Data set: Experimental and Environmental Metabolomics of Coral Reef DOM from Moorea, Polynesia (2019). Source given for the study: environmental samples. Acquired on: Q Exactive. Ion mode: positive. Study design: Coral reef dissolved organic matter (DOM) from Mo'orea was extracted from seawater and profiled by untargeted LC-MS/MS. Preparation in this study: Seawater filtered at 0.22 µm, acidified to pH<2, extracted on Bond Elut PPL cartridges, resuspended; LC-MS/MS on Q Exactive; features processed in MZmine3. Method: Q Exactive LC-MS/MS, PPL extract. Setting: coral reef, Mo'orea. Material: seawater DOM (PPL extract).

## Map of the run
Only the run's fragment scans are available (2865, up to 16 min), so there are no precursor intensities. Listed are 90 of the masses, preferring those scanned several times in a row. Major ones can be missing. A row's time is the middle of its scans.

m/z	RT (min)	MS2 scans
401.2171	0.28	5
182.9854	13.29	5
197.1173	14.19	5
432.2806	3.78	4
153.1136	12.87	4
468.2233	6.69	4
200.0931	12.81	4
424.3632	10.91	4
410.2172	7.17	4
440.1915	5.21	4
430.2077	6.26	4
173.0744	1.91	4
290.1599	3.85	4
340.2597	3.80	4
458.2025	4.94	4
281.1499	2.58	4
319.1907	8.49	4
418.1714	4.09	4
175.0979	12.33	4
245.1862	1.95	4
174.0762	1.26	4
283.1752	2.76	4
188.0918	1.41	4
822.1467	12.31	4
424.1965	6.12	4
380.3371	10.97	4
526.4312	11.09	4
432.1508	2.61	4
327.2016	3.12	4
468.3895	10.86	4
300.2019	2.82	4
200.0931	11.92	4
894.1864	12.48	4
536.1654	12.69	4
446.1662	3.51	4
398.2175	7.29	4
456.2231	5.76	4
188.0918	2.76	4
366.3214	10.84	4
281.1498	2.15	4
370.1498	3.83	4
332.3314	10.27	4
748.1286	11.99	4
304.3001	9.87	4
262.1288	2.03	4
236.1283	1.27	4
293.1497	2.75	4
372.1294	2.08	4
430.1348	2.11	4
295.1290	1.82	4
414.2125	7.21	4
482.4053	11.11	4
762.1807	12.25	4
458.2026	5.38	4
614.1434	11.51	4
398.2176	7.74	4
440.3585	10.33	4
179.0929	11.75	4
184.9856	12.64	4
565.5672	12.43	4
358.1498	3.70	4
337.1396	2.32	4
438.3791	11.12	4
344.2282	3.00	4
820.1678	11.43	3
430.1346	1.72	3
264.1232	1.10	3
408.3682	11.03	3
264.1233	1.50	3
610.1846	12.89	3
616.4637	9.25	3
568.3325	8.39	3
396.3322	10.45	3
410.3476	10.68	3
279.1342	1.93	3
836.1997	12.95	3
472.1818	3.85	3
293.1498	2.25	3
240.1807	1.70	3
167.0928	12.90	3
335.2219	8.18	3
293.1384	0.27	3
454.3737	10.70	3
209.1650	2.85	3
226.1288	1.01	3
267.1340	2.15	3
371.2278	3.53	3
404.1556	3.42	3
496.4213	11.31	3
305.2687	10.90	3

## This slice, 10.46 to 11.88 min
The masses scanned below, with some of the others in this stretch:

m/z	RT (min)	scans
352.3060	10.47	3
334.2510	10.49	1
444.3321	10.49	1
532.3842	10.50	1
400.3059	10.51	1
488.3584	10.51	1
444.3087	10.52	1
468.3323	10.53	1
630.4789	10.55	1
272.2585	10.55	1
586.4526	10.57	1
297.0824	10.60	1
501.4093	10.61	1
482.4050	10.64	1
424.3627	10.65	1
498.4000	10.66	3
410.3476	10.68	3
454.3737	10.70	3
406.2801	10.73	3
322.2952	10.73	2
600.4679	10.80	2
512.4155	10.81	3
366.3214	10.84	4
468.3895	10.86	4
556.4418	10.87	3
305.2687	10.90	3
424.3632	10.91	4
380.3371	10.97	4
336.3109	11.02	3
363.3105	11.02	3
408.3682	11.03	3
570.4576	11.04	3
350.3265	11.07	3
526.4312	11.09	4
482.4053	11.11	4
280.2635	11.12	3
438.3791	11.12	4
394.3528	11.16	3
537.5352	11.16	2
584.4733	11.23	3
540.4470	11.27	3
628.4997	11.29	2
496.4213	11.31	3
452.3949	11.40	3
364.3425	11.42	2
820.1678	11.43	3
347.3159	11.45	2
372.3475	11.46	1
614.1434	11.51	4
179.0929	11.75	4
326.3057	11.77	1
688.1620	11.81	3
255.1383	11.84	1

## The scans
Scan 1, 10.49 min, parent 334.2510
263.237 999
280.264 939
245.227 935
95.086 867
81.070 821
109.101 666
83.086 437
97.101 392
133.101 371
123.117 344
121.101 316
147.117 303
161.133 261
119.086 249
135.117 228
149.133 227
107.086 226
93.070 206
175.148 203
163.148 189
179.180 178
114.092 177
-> Low-mass fragments fit 163.148 C12H19+, 161.133 C12H17+, 149.133 C11H17+, 147.117 C11H15+, 135.117 C10H15+, 133.101 C10H13+, 123.117 C9H15+, 121.101 C9H13+, 119.086 C9H11+, 114.092 C6H12NO+, 109.101 C8H13+, 107.086 C8H11+, 97.101 C7H13+, 95.086 C7H11+, 93.070 C7H9+, 83.086 C6H11+, 81.070 C6H9+.

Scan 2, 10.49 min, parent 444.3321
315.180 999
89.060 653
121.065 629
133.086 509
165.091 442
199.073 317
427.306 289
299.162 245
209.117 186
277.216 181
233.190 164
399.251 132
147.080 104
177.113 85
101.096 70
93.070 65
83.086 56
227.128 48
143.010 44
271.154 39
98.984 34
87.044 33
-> Tentatively CC(C)(C)CC(C)(C)c1ccc(OCCOCCOCCOCCOCCO)cc1 or a related isomer (C24H42O6, [M+NH4]+). Estimated probability 0.52.
Annotated peaks: 83.086 = C6H11+; 93.070 = C7H9+; 101.096 = C6H13O+; 121.065 = C8H9O+; 147.080 = C10H11O+; 165.091 = C10H13O2+; 209.117 = C12H17O3+; 227.128 = C12H19O4+; 233.190 = C16H25O+; 315.180 = C16H27O6+; 427.306 = C24H43O6+
Chance of each structure for C24H42O6 [M+NH4]+: CC(C)(C)CC(C)(C)c1ccc(OCCOCCOCCOCCOCCO)cc1, p=35%; none of these, p=65%

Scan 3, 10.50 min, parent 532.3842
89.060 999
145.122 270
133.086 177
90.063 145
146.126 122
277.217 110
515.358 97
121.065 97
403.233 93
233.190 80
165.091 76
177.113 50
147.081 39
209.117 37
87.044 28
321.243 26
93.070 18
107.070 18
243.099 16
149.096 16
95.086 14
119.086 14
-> [M+NH4]+ of C28H50O8, probably CC(C)(C)CC(C)(C)c1ccc(OCCOCCOCCOCCOCCOCCOCCO)cc1. Estimated probability 0.72.
Annotated peaks: 121.065 = C8H9O+; 145.122 = C8H17O2+; 165.091 = C10H13O2+; 233.190 = C16H25O+; 277.217 = C18H29O2+; 403.233 = C20H35O8+; 515.358 = C28H51O8+
Chance of each structure for C28H50O8 [M+NH4]+: CC(C)(C)CC(C)(C)c1ccc(OCCOCCOCCOCCOCCOCCOCCO)cc1, p=72%; none of these, p=28%

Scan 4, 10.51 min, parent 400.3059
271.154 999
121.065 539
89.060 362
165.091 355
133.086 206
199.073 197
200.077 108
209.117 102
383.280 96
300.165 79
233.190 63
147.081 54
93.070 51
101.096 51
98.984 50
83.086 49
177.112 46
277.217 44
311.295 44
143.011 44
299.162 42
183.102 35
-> Tentatively Triton X-45(n=4), CC(C)(C)CC(C)(C)c1ccc(OCCOCCOCCOCCO)cc1 or a related isomer (C22H38O5, [M+NH4]+). Estimated probability 0.51.
Annotated peaks: 83.086 = C6H11+; 93.070 = C7H9+; 101.096 = C6H13O+; 121.065 = C8H9O+; 147.081 = C10H11O+; 165.091 = C10H13O2+; 209.117 = C12H17O3+; 271.154 = C14H23O5+; 311.295 = C20H39O2+; 383.280 = C22H39O5+
Chance of each structure for C22H38O5 [M+NH4]+: Triton X-45(n=4), CC(C)(C)CC(C)(C)c1ccc(OCCOCCOCCOCCO)cc1, p=35%; none of these, p=65%

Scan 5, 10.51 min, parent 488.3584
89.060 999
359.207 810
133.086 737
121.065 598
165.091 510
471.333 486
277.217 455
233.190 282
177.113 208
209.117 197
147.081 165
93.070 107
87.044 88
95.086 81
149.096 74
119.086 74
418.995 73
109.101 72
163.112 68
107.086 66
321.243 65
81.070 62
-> [M+NH4]+ of C26H46O7, probably CC(C)(C)CC(C)(C)c1ccc(OCCOCCOCCOCCOCCOCCO)cc1. Estimated probability 0.76. Class: Benzene and substituted derivatives.
Annotated peaks: 81.070 = C6H9+; 87.044 = C4H7O2+; 93.070 = C7H9+; 95.086 = C7H11+; 107.086 = C8H11+; 109.101 = C8H13+; 119.086 = C9H11+; 121.065 = C8H9O+; 147.081 = C10H11O+; 149.096 = C10H13O+; 163.112 = C11H15O+; 165.091 = C10H13O2+; 209.117 = C12H17O3+; 233.190 = C16H25O+; 359.207 = C18H31O7+; 471.333 = C26H47O7+
Chance of each structure for C26H46O7 [M+NH4]+: CC(C)(C)CC(C)(C)c1ccc(OCCOCCOCCOCCOCCOCCO)cc1, p=76%; none of these, p=24%

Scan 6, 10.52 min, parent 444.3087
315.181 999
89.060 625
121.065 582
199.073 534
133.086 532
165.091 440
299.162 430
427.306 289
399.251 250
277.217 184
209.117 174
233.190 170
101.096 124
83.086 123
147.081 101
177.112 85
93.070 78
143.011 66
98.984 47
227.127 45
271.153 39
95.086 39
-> Tentative composition C20H47NO7P+. A better scan would help confirm this. Estimated probability 0.83.
Annotated peaks: 83.086 = C6H11+; 89.060 = C4H9O2+; 93.070 = C7H9+; 98.984 = H4O4P+; 101.096 = C6H13O+; 121.065 = C8H9O+; 133.086 = C6H13O3+; 143.011 = C2H8O5P+; 147.081 = C10H11O+; 165.091 = C10H13O2+; 177.112 = C8H17O4+; 199.073 = C6H16O5P+; 209.117 = C12H17O3+; 227.127 = C12H19O4+; 233.190 = C16H25O+; 277.217 = C18H29O2+; 299.162 = C12H28O6P+; 399.251 = C18H40O7P+

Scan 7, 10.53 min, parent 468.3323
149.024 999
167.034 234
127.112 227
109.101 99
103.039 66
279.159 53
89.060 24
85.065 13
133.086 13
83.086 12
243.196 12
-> Tentative composition C26H46NO6+. Estimated probability 0.69.
Annotated peaks: 103.039 = C4H7O3+; 109.101 = C8H13+; 127.112 = C8H15O+; 149.024 = C8H5O3+; 167.034 = C8H7O4+; 279.159 = C16H23O4+

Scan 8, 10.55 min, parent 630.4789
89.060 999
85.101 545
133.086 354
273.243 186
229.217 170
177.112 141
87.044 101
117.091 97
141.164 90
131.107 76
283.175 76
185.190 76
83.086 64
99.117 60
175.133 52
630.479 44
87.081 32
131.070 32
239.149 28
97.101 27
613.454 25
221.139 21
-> Tentatively CCCCCCCCCCCOCCOCCOCCOCCOCCOCCOCCOCCOCCOCCO or a related isomer (C31H64O11, [M+NH4]+). Estimated probability 0.52.
Annotated peaks: 83.086 = C6H11+; 85.101 = C6H13+; 87.044 = C4H7O2+; 89.060 = C4H9O2+; 99.117 = C7H15+; 117.091 = C6H13O2+; 131.107 = C7H15O2+; 133.086 = C6H13O3+; 141.164 = C10H21+; 175.133 = C9H19O3+; 177.112 = C8H17O4+; 185.190 = C12H25O+; 229.217 = C14H29O2+; 273.243 = C16H33O3+; 283.175 = C12H27O7+; 630.479 = C31H68NO11+ precursor

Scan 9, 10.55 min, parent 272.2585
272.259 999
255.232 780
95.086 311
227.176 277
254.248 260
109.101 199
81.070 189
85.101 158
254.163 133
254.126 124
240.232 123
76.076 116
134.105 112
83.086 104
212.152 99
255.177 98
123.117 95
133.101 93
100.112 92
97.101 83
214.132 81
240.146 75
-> Tentatively Myristoyl Ethanolamide, CCCCCCCCCCCCCC(=O)NCCO or a related isomer (C16H33NO2, [M+H]+). Estimated probability 0.69.
Annotated peaks: 76.076 = C3H10NO+; 81.070 = C6H9+; 83.086 = C6H11+; 85.101 = C6H13+; 95.086 = C7H11+; 97.101 = C7H13+; 100.112 = C6H14N+; 109.101 = C8H13+; 123.117 = C9H15+; 133.101 = C10H13+; 240.232 = C15H30NO+; 254.248 = C16H32NO+; 255.232 = C16H31O2+; 272.259 = C16H34NO2+ precursor

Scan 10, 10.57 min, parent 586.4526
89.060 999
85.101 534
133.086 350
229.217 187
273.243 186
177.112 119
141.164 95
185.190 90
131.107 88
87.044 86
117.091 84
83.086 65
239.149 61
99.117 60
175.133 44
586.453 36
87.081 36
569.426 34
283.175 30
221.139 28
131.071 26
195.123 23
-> Tentatively CCCCCCCCCCCOCCOCCOCCOCCOCCOCCOCCOCCOCCO or a related isomer (C29H60O10, [M+NH4]+). Estimated probability 0.51. Class: Organooxygen compounds.
Annotated peaks: 83.086 = C6H11+; 85.101 = C6H13+; 87.044 = C4H7O2+; 89.060 = C4H9O2+; 99.117 = C7H15+; 117.091 = C6H13O2+; 131.107 = C7H15O2+; 133.086 = C6H13O3+; 141.164 = C10H21+; 175.133 = C9H19O3+; 177.112 = C8H17O4+; 185.190 = C12H25O+; 229.217 = C14H29O2+; 239.149 = C10H23O6+; 273.243 = C16H33O3+; 586.453 = C29H64NO10+ precursor

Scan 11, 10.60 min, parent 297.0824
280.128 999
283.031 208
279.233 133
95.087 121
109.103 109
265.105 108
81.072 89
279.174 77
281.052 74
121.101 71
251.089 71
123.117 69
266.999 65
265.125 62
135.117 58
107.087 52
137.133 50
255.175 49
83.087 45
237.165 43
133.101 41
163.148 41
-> Not annotated.

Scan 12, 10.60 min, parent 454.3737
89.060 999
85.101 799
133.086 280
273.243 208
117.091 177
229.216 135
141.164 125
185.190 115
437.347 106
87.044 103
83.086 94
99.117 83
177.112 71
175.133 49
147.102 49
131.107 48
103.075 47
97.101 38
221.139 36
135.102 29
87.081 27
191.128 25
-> Tentatively CCCCCCCCCCCOCCOCCOCCOCCOCCOCCO or a related isomer (C23H48O7, [M+NH4]+). Estimated probability 0.51.
Annotated peaks: 83.086 = C6H11+; 85.101 = C6H13+; 87.044 = C4H7O2+; 89.060 = C4H9O2+; 99.117 = C7H15+; 103.075 = C5H11O2+; 117.091 = C6H13O2+; 131.107 = C7H15O2+; 133.086 = C6H13O3+; 141.164 = C10H21+; 147.102 = C7H15O3+; 175.133 = C9H19O3+; 177.112 = C8H17O4+; 185.190 = C12H25O+; 229.216 = C14H29O2+; 437.347 = C23H49O7+

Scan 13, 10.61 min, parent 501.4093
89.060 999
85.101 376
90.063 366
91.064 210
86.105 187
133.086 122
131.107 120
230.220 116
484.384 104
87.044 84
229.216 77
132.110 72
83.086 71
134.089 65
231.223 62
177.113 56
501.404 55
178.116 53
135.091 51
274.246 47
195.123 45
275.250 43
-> Low-mass fragments fit 133.086 C6H13O3+, 131.107 C7H15O2+, 89.060 C4H9O2+, 87.044 C4H7O2+, 85.101 C6H13+, 83.086 C6H11+. Commonly read as 89.060 (polyethylene glycol unit), though other structures fit.

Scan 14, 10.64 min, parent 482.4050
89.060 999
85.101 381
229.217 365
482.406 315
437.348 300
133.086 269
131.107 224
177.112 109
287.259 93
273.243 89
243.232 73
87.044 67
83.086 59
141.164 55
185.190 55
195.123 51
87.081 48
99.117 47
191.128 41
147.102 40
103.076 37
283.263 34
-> Tentatively CCCCCCCCCCCCCOCCOCCOCCOCCOCCOCCO or a related isomer (C25H52O7, [M+NH4]+). Estimated probability 0.50.
Annotated peaks: 83.086 = C6H11+; 85.101 = C6H13+; 87.044 = C4H7O2+; 87.081 = C5H11O+; 99.117 = C7H15+; 131.107 = C7H15O2+; 141.164 = C10H21+; 185.190 = C12H25O+; 191.128 = C9H19O4+; 195.123 = C8H19O5+; 229.217 = C14H29O2+; 243.232 = C15H31O2+; 437.348 = C23H49O7+; 482.406 = C25H56NO7+ precursor

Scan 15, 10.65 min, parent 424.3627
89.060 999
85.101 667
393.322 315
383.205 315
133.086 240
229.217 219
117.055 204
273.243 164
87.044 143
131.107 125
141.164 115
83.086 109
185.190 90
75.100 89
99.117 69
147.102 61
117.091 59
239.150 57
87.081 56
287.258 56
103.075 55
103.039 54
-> Tentatively Laureth-5, CCCCCCCCCCCCOCCOCCOCCOCCOCCO or a related isomer (C22H46O6, [M+NH4]+). Estimated probability 0.69.
Annotated peaks: 83.086 = C6H11+; 85.101 = C6H13+; 87.044 = C4H7O2+; 87.081 = C5H11O+; 99.117 = C7H15+; 103.039 = C4H7O3+; 103.075 = C5H11O2+; 117.055 = C5H9O3+; 117.091 = C6H13O2+; 131.107 = C7H15O2+; 141.164 = C10H21+; 147.102 = C7H15O3+; 185.190 = C12H25O+; 229.217 = C14H29O2+; 239.150 = C10H23O6+; 393.322 = C21H45O6+

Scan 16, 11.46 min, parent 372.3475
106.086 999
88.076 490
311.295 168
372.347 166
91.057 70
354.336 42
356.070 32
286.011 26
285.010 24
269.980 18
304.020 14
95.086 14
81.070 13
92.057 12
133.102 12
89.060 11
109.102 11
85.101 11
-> [M+H]+ of C22H45NO3; probably N,N-bis(2-hydroxyethyl)octadecanamide, CCCCCCCCCCCCCCCCCC(=O)N(CCO)CCO or a near isomer. Estimated probability 0.77.
Annotated peaks: 88.076 = C4H10NO+; 106.086 = C4H12NO2+; 311.295 = C20H39O2+; 354.336 = C22H44NO2+; 372.347 = C22H46NO3+ precursor

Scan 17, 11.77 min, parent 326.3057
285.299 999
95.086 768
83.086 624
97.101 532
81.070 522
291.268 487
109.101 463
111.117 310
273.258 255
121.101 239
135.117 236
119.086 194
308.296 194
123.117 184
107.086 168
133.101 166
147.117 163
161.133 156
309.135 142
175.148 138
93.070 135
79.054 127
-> Ion formula C20H40NO2+; adduct and structure open. Estimated probability 0.99.
Annotated peaks: 79.054 = C6H7+; 81.070 = C6H9+; 83.086 = C6H11+; 93.070 = C7H9+; 95.086 = C7H11+; 97.101 = C7H13+; 107.086 = C8H11+; 109.101 = C8H13+; 111.117 = C8H15+; 119.086 = C9H11+; 121.101 = C9H13+; 123.117 = C9H15+; 133.101 = C10H13+; 135.117 = C10H15+; 147.117 = C11H15+; 161.133 = C12H17+; 175.148 = C13H19+; 273.258 = C20H33+; 291.268 = C20H35O+; 308.296 = C20H38NO+

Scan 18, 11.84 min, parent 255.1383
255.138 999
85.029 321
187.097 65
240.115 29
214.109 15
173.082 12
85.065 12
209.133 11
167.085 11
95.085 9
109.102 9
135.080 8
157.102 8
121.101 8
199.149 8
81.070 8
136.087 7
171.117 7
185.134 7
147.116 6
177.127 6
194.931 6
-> Tentative composition C17H19O2+. Estimated probability 0.60.
Annotated peaks: 85.029 = C4H5O2+; 255.138 = C17H19O2+ precursor

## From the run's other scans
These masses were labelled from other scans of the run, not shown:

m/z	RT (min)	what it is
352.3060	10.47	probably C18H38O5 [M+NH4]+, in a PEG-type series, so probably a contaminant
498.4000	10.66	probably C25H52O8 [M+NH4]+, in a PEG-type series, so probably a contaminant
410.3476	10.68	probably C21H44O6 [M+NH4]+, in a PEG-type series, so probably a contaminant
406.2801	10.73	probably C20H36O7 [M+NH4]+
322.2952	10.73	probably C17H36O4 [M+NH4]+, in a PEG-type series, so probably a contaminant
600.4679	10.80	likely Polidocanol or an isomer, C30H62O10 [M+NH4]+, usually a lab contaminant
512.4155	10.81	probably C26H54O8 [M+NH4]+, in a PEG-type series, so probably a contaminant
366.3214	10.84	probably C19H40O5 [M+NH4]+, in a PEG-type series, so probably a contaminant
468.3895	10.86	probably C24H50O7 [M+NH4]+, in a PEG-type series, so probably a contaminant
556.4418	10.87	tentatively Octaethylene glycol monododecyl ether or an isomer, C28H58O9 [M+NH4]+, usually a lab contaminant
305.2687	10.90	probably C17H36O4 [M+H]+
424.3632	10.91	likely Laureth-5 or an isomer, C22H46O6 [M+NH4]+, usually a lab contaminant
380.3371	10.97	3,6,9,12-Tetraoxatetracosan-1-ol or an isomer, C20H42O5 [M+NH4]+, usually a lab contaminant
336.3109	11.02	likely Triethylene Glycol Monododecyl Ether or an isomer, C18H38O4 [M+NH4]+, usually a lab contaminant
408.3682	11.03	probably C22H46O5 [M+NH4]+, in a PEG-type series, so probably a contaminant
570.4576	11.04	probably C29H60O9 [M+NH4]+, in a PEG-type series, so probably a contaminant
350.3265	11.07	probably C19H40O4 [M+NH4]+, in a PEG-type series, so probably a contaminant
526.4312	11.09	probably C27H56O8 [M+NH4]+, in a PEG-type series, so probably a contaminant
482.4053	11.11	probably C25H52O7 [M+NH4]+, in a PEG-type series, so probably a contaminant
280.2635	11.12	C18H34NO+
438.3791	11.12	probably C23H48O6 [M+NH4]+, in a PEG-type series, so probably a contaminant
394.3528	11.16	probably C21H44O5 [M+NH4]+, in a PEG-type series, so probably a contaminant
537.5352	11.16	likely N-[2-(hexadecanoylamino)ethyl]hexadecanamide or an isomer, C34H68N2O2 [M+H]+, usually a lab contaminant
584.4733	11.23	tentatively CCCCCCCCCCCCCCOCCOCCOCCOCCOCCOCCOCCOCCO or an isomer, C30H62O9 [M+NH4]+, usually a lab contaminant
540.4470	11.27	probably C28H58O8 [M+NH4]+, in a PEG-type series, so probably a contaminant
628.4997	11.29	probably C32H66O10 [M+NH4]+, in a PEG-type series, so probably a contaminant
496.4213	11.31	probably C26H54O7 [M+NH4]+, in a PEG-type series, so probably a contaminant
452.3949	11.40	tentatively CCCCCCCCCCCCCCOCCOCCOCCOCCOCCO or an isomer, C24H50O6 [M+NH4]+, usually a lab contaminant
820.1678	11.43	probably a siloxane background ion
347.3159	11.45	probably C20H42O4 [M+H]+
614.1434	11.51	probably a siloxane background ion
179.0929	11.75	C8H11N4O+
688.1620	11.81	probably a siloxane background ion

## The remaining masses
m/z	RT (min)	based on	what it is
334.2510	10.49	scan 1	not assigned
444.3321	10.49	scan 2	tentatively CC(C)(C)CC(C)(C)c1ccc(OCCOCCOCCOCCOCCO)cc1 or an isomer, C24H42O6 [M+NH4]+, usually a lab contaminant
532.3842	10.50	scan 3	likely CC(C)(C)CC(C)(C)c1ccc(OCCOCCOCCOCCOCCOCCOCCO)cc1, C28H50O8 [M+NH4]+, usually a lab contaminant
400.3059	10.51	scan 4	tentatively Triton X-45(n=4) or an isomer, C22H38O5 [M+NH4]+, usually a lab contaminant
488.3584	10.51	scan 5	likely CC(C)(C)CC(C)(C)c1ccc(OCCOCCOCCOCCOCCOCCO)cc1, C26H46O7 [M+NH4]+, usually a lab contaminant
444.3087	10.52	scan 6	tentatively C20H47NO7P+
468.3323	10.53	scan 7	tentatively C26H46NO6+
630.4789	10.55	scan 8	tentatively CCCCCCCCCCCOCCOCCOCCOCCOCCOCCOCCOCCOCCOCCO or an isomer, C31H64O11 [M+NH4]+, usually a lab contaminant
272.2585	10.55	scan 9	tentatively Myristoyl Ethanolamide or an isomer, C16H33NO2 [M+H]+
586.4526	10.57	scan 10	tentatively CCCCCCCCCCCOCCOCCOCCOCCOCCOCCOCCOCCOCCO or an isomer, C29H60O10 [M+NH4]+, usually a lab contaminant
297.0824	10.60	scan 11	not assigned
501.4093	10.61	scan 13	not assigned
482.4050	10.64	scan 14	tentatively CCCCCCCCCCCCCOCCOCCOCCOCCOCCOCCO or an isomer, C25H52O7 [M+NH4]+, usually a lab contaminant
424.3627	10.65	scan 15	tentatively Laureth-5 or an isomer, C22H46O6 [M+NH4]+, usually a lab contaminant
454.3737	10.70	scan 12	tentatively CCCCCCCCCCCOCCOCCOCCOCCOCCOCCO or an isomer, C23H48O7 [M+NH4]+, usually a lab contaminant
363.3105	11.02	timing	probably [M+H]+ of the molecule that gives 380.3371 (3,6,9,12-Tetraoxatetracosan-1-ol or an isomer), usually a lab contaminant
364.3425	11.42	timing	probably [M+NH4]+ of the molecule that gives 347.3159 (C20H42O4)
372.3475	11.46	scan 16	likely N,N-bis(2-hydroxyethyl)octadecanamide or an isomer, C22H45NO3 [M+H]+, usually a lab contaminant
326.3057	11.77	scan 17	C20H40NO2+
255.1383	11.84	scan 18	tentatively C17H19O2+

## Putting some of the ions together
- At 10.97 min, 2 masses probably come from one molecule, 3,6,9,12-Tetraoxatetracosan-1-ol or an isomer (C20H42O5), usually a lab contaminant: 380.3371 [M+NH4]+ and 363.3105 [M+H]+.
- At 11.45 min, 2 masses probably come from one molecule, C20H42O4: 347.3159 [M+H]+ and 364.3425 [M+NH4]+.